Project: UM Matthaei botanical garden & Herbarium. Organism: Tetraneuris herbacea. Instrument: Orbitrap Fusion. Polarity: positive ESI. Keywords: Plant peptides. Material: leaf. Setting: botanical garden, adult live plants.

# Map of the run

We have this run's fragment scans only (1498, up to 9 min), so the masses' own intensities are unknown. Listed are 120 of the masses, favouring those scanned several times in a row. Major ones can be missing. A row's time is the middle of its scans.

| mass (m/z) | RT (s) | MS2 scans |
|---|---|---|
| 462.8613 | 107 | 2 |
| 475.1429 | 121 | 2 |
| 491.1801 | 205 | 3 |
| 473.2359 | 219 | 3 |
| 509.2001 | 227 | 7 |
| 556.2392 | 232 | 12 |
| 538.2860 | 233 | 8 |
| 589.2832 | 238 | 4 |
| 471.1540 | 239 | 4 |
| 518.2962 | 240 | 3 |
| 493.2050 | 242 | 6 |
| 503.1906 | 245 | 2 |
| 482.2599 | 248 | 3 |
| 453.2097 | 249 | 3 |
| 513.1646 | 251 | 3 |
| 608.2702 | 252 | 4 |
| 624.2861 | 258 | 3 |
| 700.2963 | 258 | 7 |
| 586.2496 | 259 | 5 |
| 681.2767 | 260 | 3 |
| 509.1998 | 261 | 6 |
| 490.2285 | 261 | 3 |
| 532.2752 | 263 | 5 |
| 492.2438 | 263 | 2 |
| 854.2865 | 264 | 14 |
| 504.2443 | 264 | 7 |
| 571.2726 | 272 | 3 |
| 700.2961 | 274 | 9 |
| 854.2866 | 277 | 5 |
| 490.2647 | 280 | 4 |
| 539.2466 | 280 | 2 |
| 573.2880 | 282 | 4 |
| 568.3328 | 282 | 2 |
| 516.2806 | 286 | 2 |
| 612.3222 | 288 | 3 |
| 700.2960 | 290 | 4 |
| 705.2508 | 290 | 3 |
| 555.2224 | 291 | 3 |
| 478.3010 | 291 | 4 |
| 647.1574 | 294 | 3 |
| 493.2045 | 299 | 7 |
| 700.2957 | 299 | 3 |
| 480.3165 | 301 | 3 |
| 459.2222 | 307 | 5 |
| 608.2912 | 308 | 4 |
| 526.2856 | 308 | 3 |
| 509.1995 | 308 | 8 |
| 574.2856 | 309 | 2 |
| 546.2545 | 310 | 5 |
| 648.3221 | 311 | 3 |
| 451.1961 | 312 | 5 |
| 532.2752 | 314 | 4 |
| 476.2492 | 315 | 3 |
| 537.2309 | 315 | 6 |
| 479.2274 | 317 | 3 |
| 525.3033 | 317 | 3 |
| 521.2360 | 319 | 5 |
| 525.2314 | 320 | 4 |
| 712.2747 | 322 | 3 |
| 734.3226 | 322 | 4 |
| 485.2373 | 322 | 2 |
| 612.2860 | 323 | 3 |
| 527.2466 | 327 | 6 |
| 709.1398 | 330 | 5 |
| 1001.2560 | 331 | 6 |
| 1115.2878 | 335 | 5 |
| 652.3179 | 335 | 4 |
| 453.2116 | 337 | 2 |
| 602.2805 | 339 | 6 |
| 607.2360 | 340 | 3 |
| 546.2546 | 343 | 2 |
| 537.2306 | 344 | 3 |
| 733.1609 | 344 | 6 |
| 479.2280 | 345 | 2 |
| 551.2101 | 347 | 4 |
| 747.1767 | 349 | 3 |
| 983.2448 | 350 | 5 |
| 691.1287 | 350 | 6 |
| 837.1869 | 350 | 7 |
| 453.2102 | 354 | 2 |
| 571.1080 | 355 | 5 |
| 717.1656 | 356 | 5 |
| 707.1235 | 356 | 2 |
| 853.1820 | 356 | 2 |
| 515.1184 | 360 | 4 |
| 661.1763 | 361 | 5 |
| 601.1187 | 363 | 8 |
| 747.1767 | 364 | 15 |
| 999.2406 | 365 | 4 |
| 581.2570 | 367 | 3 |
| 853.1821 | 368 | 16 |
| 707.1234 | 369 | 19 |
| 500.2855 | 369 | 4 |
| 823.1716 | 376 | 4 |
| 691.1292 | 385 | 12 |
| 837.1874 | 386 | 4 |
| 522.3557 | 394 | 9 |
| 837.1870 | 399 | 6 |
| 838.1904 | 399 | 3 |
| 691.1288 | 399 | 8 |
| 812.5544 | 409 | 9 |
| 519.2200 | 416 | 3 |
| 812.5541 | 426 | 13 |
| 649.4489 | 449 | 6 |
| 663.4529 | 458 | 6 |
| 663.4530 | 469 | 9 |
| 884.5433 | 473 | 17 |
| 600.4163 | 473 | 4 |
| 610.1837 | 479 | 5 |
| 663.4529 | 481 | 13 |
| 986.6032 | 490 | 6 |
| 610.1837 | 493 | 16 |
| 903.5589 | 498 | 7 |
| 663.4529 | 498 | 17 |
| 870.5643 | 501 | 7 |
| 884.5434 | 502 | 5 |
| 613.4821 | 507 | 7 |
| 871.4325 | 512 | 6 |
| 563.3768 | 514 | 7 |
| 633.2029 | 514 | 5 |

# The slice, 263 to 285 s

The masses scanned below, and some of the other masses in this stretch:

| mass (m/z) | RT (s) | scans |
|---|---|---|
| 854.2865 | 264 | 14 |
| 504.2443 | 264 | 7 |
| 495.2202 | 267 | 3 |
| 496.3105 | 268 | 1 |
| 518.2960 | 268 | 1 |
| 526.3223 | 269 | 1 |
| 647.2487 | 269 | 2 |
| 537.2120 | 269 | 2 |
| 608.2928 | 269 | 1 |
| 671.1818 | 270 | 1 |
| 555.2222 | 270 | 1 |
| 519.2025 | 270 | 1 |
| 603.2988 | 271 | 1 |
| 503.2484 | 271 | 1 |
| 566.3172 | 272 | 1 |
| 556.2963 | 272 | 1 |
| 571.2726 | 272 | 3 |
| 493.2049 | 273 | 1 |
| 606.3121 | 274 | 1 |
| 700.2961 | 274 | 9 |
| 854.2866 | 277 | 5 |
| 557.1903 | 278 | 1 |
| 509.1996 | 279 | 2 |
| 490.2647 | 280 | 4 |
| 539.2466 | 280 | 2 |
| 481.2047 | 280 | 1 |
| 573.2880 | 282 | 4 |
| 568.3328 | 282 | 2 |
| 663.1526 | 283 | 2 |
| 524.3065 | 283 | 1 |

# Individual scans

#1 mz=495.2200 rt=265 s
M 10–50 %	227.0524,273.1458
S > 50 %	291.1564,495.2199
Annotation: Likely formula C23H36O10 ([M+Na]+, ion C23H36NaO10+).
Annotated peaks:
- 227.0524 C8H12NaO6+
- 273.1458 C15H22NaO3+
- 291.1564 C15H24NaO4+
- 495.2199 precursor

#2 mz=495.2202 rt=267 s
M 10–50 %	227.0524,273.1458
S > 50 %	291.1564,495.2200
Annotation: Likely formula C23H36O10 ([M+Na]+, ion C23H36NaO10+).
Annotated peaks:
- 227.0524 C8H12NaO6+
- 273.1458 C15H22NaO3+
- 291.1564 C15H24NaO4+
- 495.2200 precursor

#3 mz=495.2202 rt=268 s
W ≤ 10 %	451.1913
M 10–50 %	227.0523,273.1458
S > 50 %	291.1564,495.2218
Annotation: Likely formula C23H36O10 ([M+Na]+, ion C23H36NaO10+).
Annotated peaks:
- 227.0523 C8H12NaO6+
- 273.1458 C15H22NaO3+
- 291.1564 C15H24NaO4+
- 495.2218 precursor

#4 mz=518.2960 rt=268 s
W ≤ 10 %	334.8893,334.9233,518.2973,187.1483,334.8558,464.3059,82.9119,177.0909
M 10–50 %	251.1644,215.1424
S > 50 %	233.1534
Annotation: Likely formula C25H40O10 ([M+NH4]+, ion C25H44NO10+).
Annotated peaks:
- 177.0909 C11H13O2+
- 187.1483 C14H19+
- 215.1424 C15H19O+
- 233.1534 C15H21O2+
- 251.1644 C15H23O3+
- 518.2973 precursor

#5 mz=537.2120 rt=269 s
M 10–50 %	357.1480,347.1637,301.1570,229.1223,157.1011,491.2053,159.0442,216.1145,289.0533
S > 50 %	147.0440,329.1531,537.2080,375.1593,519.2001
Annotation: Neutral losses: H2O to 519.2001, CH2O2 to 491.2053, C6H10O5 to 375.1593, C6H12O6 to 357.1480. By mass alone: 157.1011 C12H13+. Tentative formulas, best first: C22H37N2O11S+ 0.17.

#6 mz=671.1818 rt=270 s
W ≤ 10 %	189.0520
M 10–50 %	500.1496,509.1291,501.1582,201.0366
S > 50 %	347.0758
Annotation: Likely formula C29H34O18 ([M+H]+, ion C29H35O18+).
Ranked candidates for C29H34O18 [M+H]+:
- Limocitrin 3-O-sophoroside, COc1cc(-c2oc3c(OC)c(O)cc(O)c3c(=O)c2OC2OC(CO)C(O)C(O)C2OC2OC(CO)C(O)C(O)C2O)ccc1O: 0.12
- something else: 0.88
Annotated peaks:
- 347.0758 C17H15O8+
- 501.1582 C22H29O13+
- 509.1291 C23H25O13+

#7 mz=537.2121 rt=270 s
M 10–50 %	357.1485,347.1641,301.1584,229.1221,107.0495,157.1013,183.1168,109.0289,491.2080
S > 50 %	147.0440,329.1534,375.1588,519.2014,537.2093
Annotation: The ion is C30H33O9+.
Annotated peaks:
- 107.0495 C7H7O+
- 109.0289 C6H5O2+
- 147.0440 C9H7O2+
- 157.1013 C12H13+
- 183.1168 C14H15+
- 229.1221 C15H17O2+
- 301.1584 C22H21O+
- 329.1534 C23H21O2+
- 347.1641 C23H23O3+
- 357.1485 C24H21O3+
- 375.1588 C24H23O4+
- 491.2080 C29H31O7+ (loss of CH2O2)
- 519.2014 C30H31O8+ (loss of H2O)
- 537.2093 precursor

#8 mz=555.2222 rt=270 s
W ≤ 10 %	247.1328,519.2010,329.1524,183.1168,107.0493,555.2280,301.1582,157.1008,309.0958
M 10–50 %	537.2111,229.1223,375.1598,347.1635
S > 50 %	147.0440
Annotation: The ion is C30H35O10+.
Annotated peaks:
- 107.0493 C7H7O+
- 147.0440 C9H7O2+
- 157.1008 C12H13+
- 183.1168 C14H15+
- 229.1223 C15H17O2+
- 247.1328 C15H19O3+
- 301.1582 C22H21O+
- 309.0958 C15H17O7+
- 329.1524 C23H21O2+
- 347.1635 C23H23O3+
- 375.1598 C24H23O4+
- 519.2010 C30H31O8+ (loss of 2 H2O)
- 537.2111 C30H33O9+ (loss of H2O)
- 555.2280 precursor

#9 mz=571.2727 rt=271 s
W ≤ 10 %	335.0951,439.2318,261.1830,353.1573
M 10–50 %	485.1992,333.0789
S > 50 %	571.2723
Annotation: Likely formula C26H44O12 ([M+Na]+, ion C26H44NaO12+).
Annotated peaks:
- 261.1830 C15H26NaO2+
- 333.0789 C11H18NaO10+
- 335.0951 C11H20NaO10+
- 353.1573 C16H26NaO7+
- 439.2318 C21H36NaO8+
- 485.1992 C21H34NaO11+ (loss of C5H10O)
- 571.2723 precursor

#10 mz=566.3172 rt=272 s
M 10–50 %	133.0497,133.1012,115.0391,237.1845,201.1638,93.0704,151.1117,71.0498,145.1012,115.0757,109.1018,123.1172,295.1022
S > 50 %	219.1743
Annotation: Appears at about the same time as scan 9, and together they fit one molecule, C26H44O12, as [M+Na]+ there and [M+NH4]+ here. That would make the ion C26H48NO12+.
Annotated peaks:
- 71.0498 C4H7O+
- 93.0704 C7H9+
- 109.1018 C8H13+
- 115.0391 C5H7O3+
- 115.0757 C6H11O2+
- 123.1172 C9H15+
- 133.0497 C5H9O4+
- 133.1012 C10H13+
- 145.1012 C11H13+
- 151.1117 C10H15O+
- 201.1638 C15H21+
- 219.1743 C15H23O+
- 237.1845 C15H25O2+
- 295.1022 C11H19O9+

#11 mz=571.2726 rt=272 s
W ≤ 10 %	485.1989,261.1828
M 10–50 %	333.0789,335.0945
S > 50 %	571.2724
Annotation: Likely formula C26H44O12 ([M+Na]+, ion C26H44NaO12+).
Annotated peaks:
- 261.1828 C15H26NaO2+
- 333.0789 C11H18NaO10+
- 335.0945 C11H20NaO10+
- 485.1989 C21H34NaO11+ (loss of C5H10O)
- 571.2724 precursor

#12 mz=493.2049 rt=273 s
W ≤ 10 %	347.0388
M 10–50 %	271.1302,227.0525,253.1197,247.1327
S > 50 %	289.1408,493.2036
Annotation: Likely formula C23H34O10 ([M+Na]+, ion C23H34NaO10+).
Annotated peaks:
- 227.0525 C8H12NaO6+
- 247.1327 C15H19O3+
- 253.1197 C15H18NaO2+
- 271.1302 C15H20NaO3+
- 289.1408 C15H22NaO4+
- 493.2036 precursor

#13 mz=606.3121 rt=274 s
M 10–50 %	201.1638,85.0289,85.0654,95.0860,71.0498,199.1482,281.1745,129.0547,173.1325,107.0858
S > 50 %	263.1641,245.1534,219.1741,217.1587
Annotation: Ion formula probably C28H48NO13+.
Annotated peaks:
- 71.0498 C4H7O+
- 85.0289 C4H5O2+
- 85.0654 C5H9O+
- 95.0860 C7H11+
- 107.0858 C8H11+
- 129.0547 C6H9O3+
- 173.1325 C13H17+
- 199.1482 C15H19+
- 201.1638 C15H21+
- 217.1587 C15H21O+
- 219.1741 C15H23O+
- 245.1534 C16H21O2+
- 263.1641 C16H23O3+
- 281.1745 C16H25O4+

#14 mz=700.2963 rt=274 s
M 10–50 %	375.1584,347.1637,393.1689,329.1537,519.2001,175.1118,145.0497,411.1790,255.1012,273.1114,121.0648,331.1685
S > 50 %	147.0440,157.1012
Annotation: Likely formula C36H42O13 ([M+NH4]+, ion C36H46NO13+).
Annotated peaks:
- 121.0648 C8H9O+
- 145.0497 C6H9O4+
- 147.0440 C9H7O2+
- 157.1012 C12H13+
- 175.1118 C12H15O+
- 255.1012 C16H15O3+
- 273.1114 C16H17O4+
- 329.1537 C23H21O2+
- 331.1685 C23H23O2+
- 347.1637 C23H23O3+
- 375.1584 C24H23O4+
- 393.1689 C24H25O5+
- 411.1790 C24H27O6+
- 519.2001 C30H31O8+

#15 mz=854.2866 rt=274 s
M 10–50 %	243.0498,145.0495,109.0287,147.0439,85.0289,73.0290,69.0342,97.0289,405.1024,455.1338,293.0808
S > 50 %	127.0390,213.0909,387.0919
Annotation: Likely formula C42H44O18 ([M+NH4]+, ion C42H48NO18+).
Annotated peaks:
- 69.0342 C4H5O+
- 73.0290 C3H5O2+
- 85.0289 C4H5O2+
- 97.0289 C5H5O2+
- 109.0287 C6H5O2+
- 127.0390 C6H7O3+
- 145.0495 C6H9O4+
- 147.0439 C9H7O2+
- 213.0909 C14H13O2+
- 243.0498 C10H11O7+
- 293.0808 C18H13O4+
- 387.0919 C16H19O11+
- 405.1024 C16H21O12+
- 455.1338 C24H23O9+

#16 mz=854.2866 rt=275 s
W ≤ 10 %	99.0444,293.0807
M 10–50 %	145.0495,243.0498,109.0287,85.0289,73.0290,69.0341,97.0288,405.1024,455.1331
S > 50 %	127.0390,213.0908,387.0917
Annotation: Likely formula C42H44O18 ([M+NH4]+, ion C42H48NO18+).
Annotated peaks:
- 69.0341 C4H5O+
- 73.0290 C3H5O2+
- 85.0289 C4H5O2+
- 97.0288 C5H5O2+
- 99.0444 C5H7O2+
- 109.0287 C6H5O2+
- 127.0390 C6H7O3+
- 145.0495 C6H9O4+
- 213.0908 C14H13O2+
- 243.0498 C10H11O7+
- 293.0807 C18H13O4+
- 387.0917 C16H19O11+
- 405.1024 C16H21O12+
- 455.1331 C24H23O9+

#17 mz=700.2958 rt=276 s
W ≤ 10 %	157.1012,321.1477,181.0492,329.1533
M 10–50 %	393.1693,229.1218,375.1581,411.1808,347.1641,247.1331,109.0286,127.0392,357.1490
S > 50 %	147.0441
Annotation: Likely formula C36H42O13 ([M+NH4]+, ion C36H46NO13+).
Annotated peaks:
- 109.0286 C6H5O2+
- 127.0392 C6H7O3+
- 147.0441 C9H7O2+
- 157.1012 C12H13+
- 181.0492 C9H9O4+
- 229.1218 C15H17O2+
- 247.1331 C15H19O3+
- 321.1477 C21H21O3+
- 329.1533 C23H21O2+
- 347.1641 C23H23O3+
- 357.1490 C24H21O3+
- 375.1581 C24H23O4+
- 393.1693 C24H25O5+
- 411.1808 C24H27O6+

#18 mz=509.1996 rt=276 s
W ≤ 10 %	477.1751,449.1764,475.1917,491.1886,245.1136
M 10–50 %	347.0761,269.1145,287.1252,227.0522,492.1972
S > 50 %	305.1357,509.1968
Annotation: Likely formula C23H34O11 ([M+Na]+, ion C23H34NaO11+).
Ranked candidates for C23H34O11 [M+Na]+:
- C=C1C(=O)OC(CC(C)=O)C1CC(=O)C(C)CCCOC1OC(COC(C)=O)C(O)C(O)C1O: 0.32
- something else: 0.68
Annotated peaks:
- 227.0522 C8H12NaO6+
- 269.1145 C15H18NaO3+
- 287.1252 C15H20NaO4+
- 305.1357 C15H22NaO5+
- 449.1764 C21H30NaO9+ (loss of C2H4O2)
- 477.1751 C22H30NaO10+ (loss of CH4O)
- 491.1886 C23H32NaO10+ (loss of H2O)
- 492.1972 C23H33NaO10+•
- 509.1968 precursor

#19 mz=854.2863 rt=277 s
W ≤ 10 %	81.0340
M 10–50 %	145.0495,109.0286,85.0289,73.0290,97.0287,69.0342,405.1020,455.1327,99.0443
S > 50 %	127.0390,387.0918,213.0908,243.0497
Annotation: Likely formula C42H44O18 ([M+NH4]+, ion C42H48NO18+).
Annotated peaks:
- 69.0342 C4H5O+
- 73.0290 C3H5O2+
- 81.0340 C5H5O+
- 85.0289 C4H5O2+
- 97.0287 C5H5O2+
- 99.0443 C5H7O2+
- 109.0286 C6H5O2+
- 127.0390 C6H7O3+
- 145.0495 C6H9O4+
- 213.0908 C14H13O2+
- 243.0497 C10H11O7+
- 387.0918 C16H19O11+
- 405.1020 C16H21O12+
- 455.1327 C24H23O9+

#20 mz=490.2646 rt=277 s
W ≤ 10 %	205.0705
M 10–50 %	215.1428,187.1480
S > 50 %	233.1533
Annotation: Likely formula C23H36O10 ([M+NH4]+, ion C23H40NO10+). Likely class: Prenol lipids.
Annotated peaks:
- 187.1480 C14H19+
- 205.0705 C8H13O6+
- 215.1428 C15H19O+
- 233.1533 C15H21O2+

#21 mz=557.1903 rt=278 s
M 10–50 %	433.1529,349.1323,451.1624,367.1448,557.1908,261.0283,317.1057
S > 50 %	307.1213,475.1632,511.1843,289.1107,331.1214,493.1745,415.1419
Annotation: Neutral losses: CH2O2 to 511.1843, CH2O2 + H2O to 493.1745. Tentative formulas, best first: C31H29N2O8+ 0.18.

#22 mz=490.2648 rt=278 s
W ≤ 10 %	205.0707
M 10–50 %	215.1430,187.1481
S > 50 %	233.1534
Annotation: Likely formula C23H36O10 ([M+NH4]+, ion C23H40NO10+). Likely class: Prenol lipids.
Annotated peaks:
- 187.1481 C14H19+
- 205.0707 C8H13O6+
- 215.1430 C15H19O+
- 233.1534 C15H21O2+

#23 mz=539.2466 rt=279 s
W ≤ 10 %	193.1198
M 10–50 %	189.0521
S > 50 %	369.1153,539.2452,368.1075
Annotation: Likely formula C25H40O11 ([M+Na]+, ion C25H40NaO11+).
Annotated peaks:
- 189.0521 C9H10NaO3+
- 193.1198 C10H18NaO2+
- 368.1075 C15H21NaO9+•
- 369.1153 C15H22NaO9+
- 539.2452 precursor

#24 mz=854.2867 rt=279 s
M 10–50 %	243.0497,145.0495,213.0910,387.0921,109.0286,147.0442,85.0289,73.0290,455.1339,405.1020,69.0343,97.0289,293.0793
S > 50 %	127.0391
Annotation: Likely formula C42H44O18 ([M+NH4]+, ion C42H48NO18+).
Annotated peaks:
- 69.0343 C4H5O+
- 73.0290 C3H5O2+
- 85.0289 C4H5O2+
- 97.0289 C5H5O2+
- 109.0286 C6H5O2+
- 127.0391 C6H7O3+
- 145.0495 C6H9O4+
- 147.0442 C9H7O2+
- 213.0910 C14H13O2+
- 243.0497 C10H11O7+
- 387.0921 C16H19O11+
- 405.1020 C16H21O12+
- 455.1339 C24H23O9+

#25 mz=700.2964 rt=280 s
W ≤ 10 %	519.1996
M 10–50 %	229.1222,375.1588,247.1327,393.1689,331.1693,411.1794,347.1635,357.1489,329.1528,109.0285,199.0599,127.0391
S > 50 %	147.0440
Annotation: Likely formula C36H42O13 ([M+NH4]+, ion C36H46NO13+).
Annotated peaks:
- 109.0285 C6H5O2+
- 127.0391 C6H7O3+
- 147.0440 C9H7O2+
- 199.0599 C9H11O5+
- 229.1222 C15H17O2+
- 247.1327 C15H19O3+
- 329.1528 C23H21O2+
- 331.1693 C23H23O2+
- 347.1635 C23H23O3+
- 357.1489 C24H21O3+
- 375.1588 C24H23O4+
- 393.1689 C24H25O5+
- 411.1794 C24H27O6+
- 519.1996 C30H31O8+

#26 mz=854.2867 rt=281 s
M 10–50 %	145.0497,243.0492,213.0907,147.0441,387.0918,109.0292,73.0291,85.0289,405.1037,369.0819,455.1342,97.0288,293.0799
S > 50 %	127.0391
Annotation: Likely formula C42H44O18 ([M+NH4]+, ion C42H48NO18+).
Annotated peaks:
- 73.0291 C3H5O2+
- 85.0289 C4H5O2+
- 97.0288 C5H5O2+
- 109.0292 C6H5O2+
- 127.0391 C6H7O3+
- 145.0497 C6H9O4+
- 147.0441 C9H7O2+
- 213.0907 C14H13O2+
- 243.0492 C10H11O7+
- 293.0799 C18H13O4+
- 369.0819 C16H17O10+
- 387.0918 C16H19O11+
- 405.1037 C16H21O12+
- 455.1342 C24H23O9+

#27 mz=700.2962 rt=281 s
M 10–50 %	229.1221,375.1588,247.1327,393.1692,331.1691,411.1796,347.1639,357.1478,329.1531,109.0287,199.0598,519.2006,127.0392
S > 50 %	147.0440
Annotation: Likely formula C36H42O13 ([M+NH4]+, ion C36H46NO13+).
Annotated peaks:
- 109.0287 C6H5O2+
- 127.0392 C6H7O3+
- 147.0440 C9H7O2+
- 199.0598 C9H11O5+
- 229.1221 C15H17O2+
- 247.1327 C15H19O3+
- 329.1531 C23H21O2+
- 331.1691 C23H23O2+
- 347.1639 C23H23O3+
- 357.1478 C24H21O3+
- 375.1588 C24H23O4+
- 393.1692 C24H25O5+
- 411.1796 C24H27O6+
- 519.2006 C30H31O8+

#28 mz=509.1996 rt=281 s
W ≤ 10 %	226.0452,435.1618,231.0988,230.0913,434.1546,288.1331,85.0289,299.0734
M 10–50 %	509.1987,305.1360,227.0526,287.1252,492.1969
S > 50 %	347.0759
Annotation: Ion formula probably C23H34NaO11+.
Annotated peaks:
- 85.0289 C4H5O2+
- 227.0526 C8H12NaO6+
- 231.0988 C12H16NaO3+
- 287.1252 C15H20NaO4+
- 299.0734 C11H16NaO8+
- 305.1360 C15H22NaO5+
- 347.0759 C15H16NaO8+
- 435.1618 C20H28NaO9+ (loss of C3H6O2)
- 492.1969 C23H33NaO10+•
- 509.1987 precursor

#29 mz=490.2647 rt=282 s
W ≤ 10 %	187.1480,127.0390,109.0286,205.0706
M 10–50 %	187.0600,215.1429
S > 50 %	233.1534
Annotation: Likely formula C23H36O10 ([M+NH4]+, ion C23H40NO10+). Likely class: Prenol lipids.
Annotated peaks:
- 109.0286 C6H5O2+
- 127.0390 C6H7O3+
- 187.0600 C8H11O5+
- 187.1480 C14H19+
- 205.0706 C8H13O6+
- 215.1429 C15H19O+
- 233.1534 C15H21O2+

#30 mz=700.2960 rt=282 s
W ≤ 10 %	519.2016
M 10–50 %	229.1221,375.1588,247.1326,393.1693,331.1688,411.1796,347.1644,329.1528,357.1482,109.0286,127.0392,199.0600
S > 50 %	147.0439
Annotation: Likely formula C36H42O13 ([M+NH4]+, ion C36H46NO13+).
Annotated peaks:
- 109.0286 C6H5O2+
- 127.0392 C6H7O3+
- 147.0439 C9H7O2+
- 199.0600 C9H11O5+
- 229.1221 C15H17O2+
- 247.1326 C15H19O3+
- 329.1528 C23H21O2+
- 331.1688 C23H23O2+
- 347.1644 C23H23O3+
- 357.1482 C24H21O3+
- 375.1588 C24H23O4+
- 393.1693 C24H25O5+
- 411.1796 C24H27O6+
- 519.2016 C30H31O8+

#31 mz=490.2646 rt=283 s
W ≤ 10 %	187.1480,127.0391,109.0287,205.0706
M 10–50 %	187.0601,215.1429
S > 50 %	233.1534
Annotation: Likely formula C23H36O10 ([M+NH4]+, ion C23H40NO10+). Likely class: Prenol lipids.
Annotated peaks:
- 109.0287 C6H5O2+
- 127.0391 C6H7O3+
- 187.0601 C8H11O5+
- 187.1480 C14H19+
- 205.0706 C8H13O6+
- 215.1429 C15H19O+
- 233.1534 C15H21O2+

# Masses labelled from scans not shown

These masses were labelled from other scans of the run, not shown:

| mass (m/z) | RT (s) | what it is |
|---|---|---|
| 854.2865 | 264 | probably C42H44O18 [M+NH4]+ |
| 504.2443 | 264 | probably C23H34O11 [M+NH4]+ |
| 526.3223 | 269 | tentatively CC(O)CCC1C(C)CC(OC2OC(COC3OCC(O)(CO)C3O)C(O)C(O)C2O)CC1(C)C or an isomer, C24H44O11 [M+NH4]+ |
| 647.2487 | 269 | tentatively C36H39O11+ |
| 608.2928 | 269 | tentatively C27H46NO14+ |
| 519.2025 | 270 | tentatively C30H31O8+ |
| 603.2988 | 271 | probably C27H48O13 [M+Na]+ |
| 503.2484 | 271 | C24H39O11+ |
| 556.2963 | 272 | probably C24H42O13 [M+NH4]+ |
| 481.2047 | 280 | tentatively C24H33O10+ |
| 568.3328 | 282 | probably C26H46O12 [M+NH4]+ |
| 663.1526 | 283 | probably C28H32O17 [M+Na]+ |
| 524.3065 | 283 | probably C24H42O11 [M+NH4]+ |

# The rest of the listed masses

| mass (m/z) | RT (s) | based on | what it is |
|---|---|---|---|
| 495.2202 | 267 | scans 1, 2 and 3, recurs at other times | probably C23H36O10 [M+Na]+ (perhaps background, or a peak's tail) |
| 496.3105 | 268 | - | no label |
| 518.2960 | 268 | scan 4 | probably C25H40O10 [M+NH4]+ |
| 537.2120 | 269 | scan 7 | C30H33O9+ |
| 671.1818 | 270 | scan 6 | probably C29H34O18 [M+H]+ |
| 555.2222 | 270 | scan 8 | C30H35O10+ |
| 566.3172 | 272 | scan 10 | probably C26H44O12 [M+NH4]+ |
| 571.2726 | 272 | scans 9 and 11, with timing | probably [M+Na]+ of the molecule that gives 566.3172 (C26H44O12) |
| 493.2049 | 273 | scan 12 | probably C23H34O10 [M+Na]+ |
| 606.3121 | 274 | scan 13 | tentatively C28H48NO13+ |
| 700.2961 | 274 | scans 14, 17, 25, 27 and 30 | probably C36H42O13 [M+NH4]+ |
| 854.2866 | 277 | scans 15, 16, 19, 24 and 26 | probably C42H44O18 [M+NH4]+ |
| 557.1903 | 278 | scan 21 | no label |
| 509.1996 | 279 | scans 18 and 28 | probably C23H34O11 [M+Na]+ |
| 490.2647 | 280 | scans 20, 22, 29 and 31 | probably C23H36O10 [M+NH4]+ |
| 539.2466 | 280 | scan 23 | probably C25H40O11 [M+Na]+ |
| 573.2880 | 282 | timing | probably [M+Na]+ of the molecule that gives 568.3328 (C26H46O12) |

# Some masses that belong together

- At 272 s, 2 masses probably come from one molecule, C26H44O12: 566.3172 [M+NH4]+ and 571.2726 [M+Na]+.
- At 282 s, 2 masses probably come from one molecule, C26H46O12: 568.3328 [M+NH4]+ and 573.2880 [M+Na]+.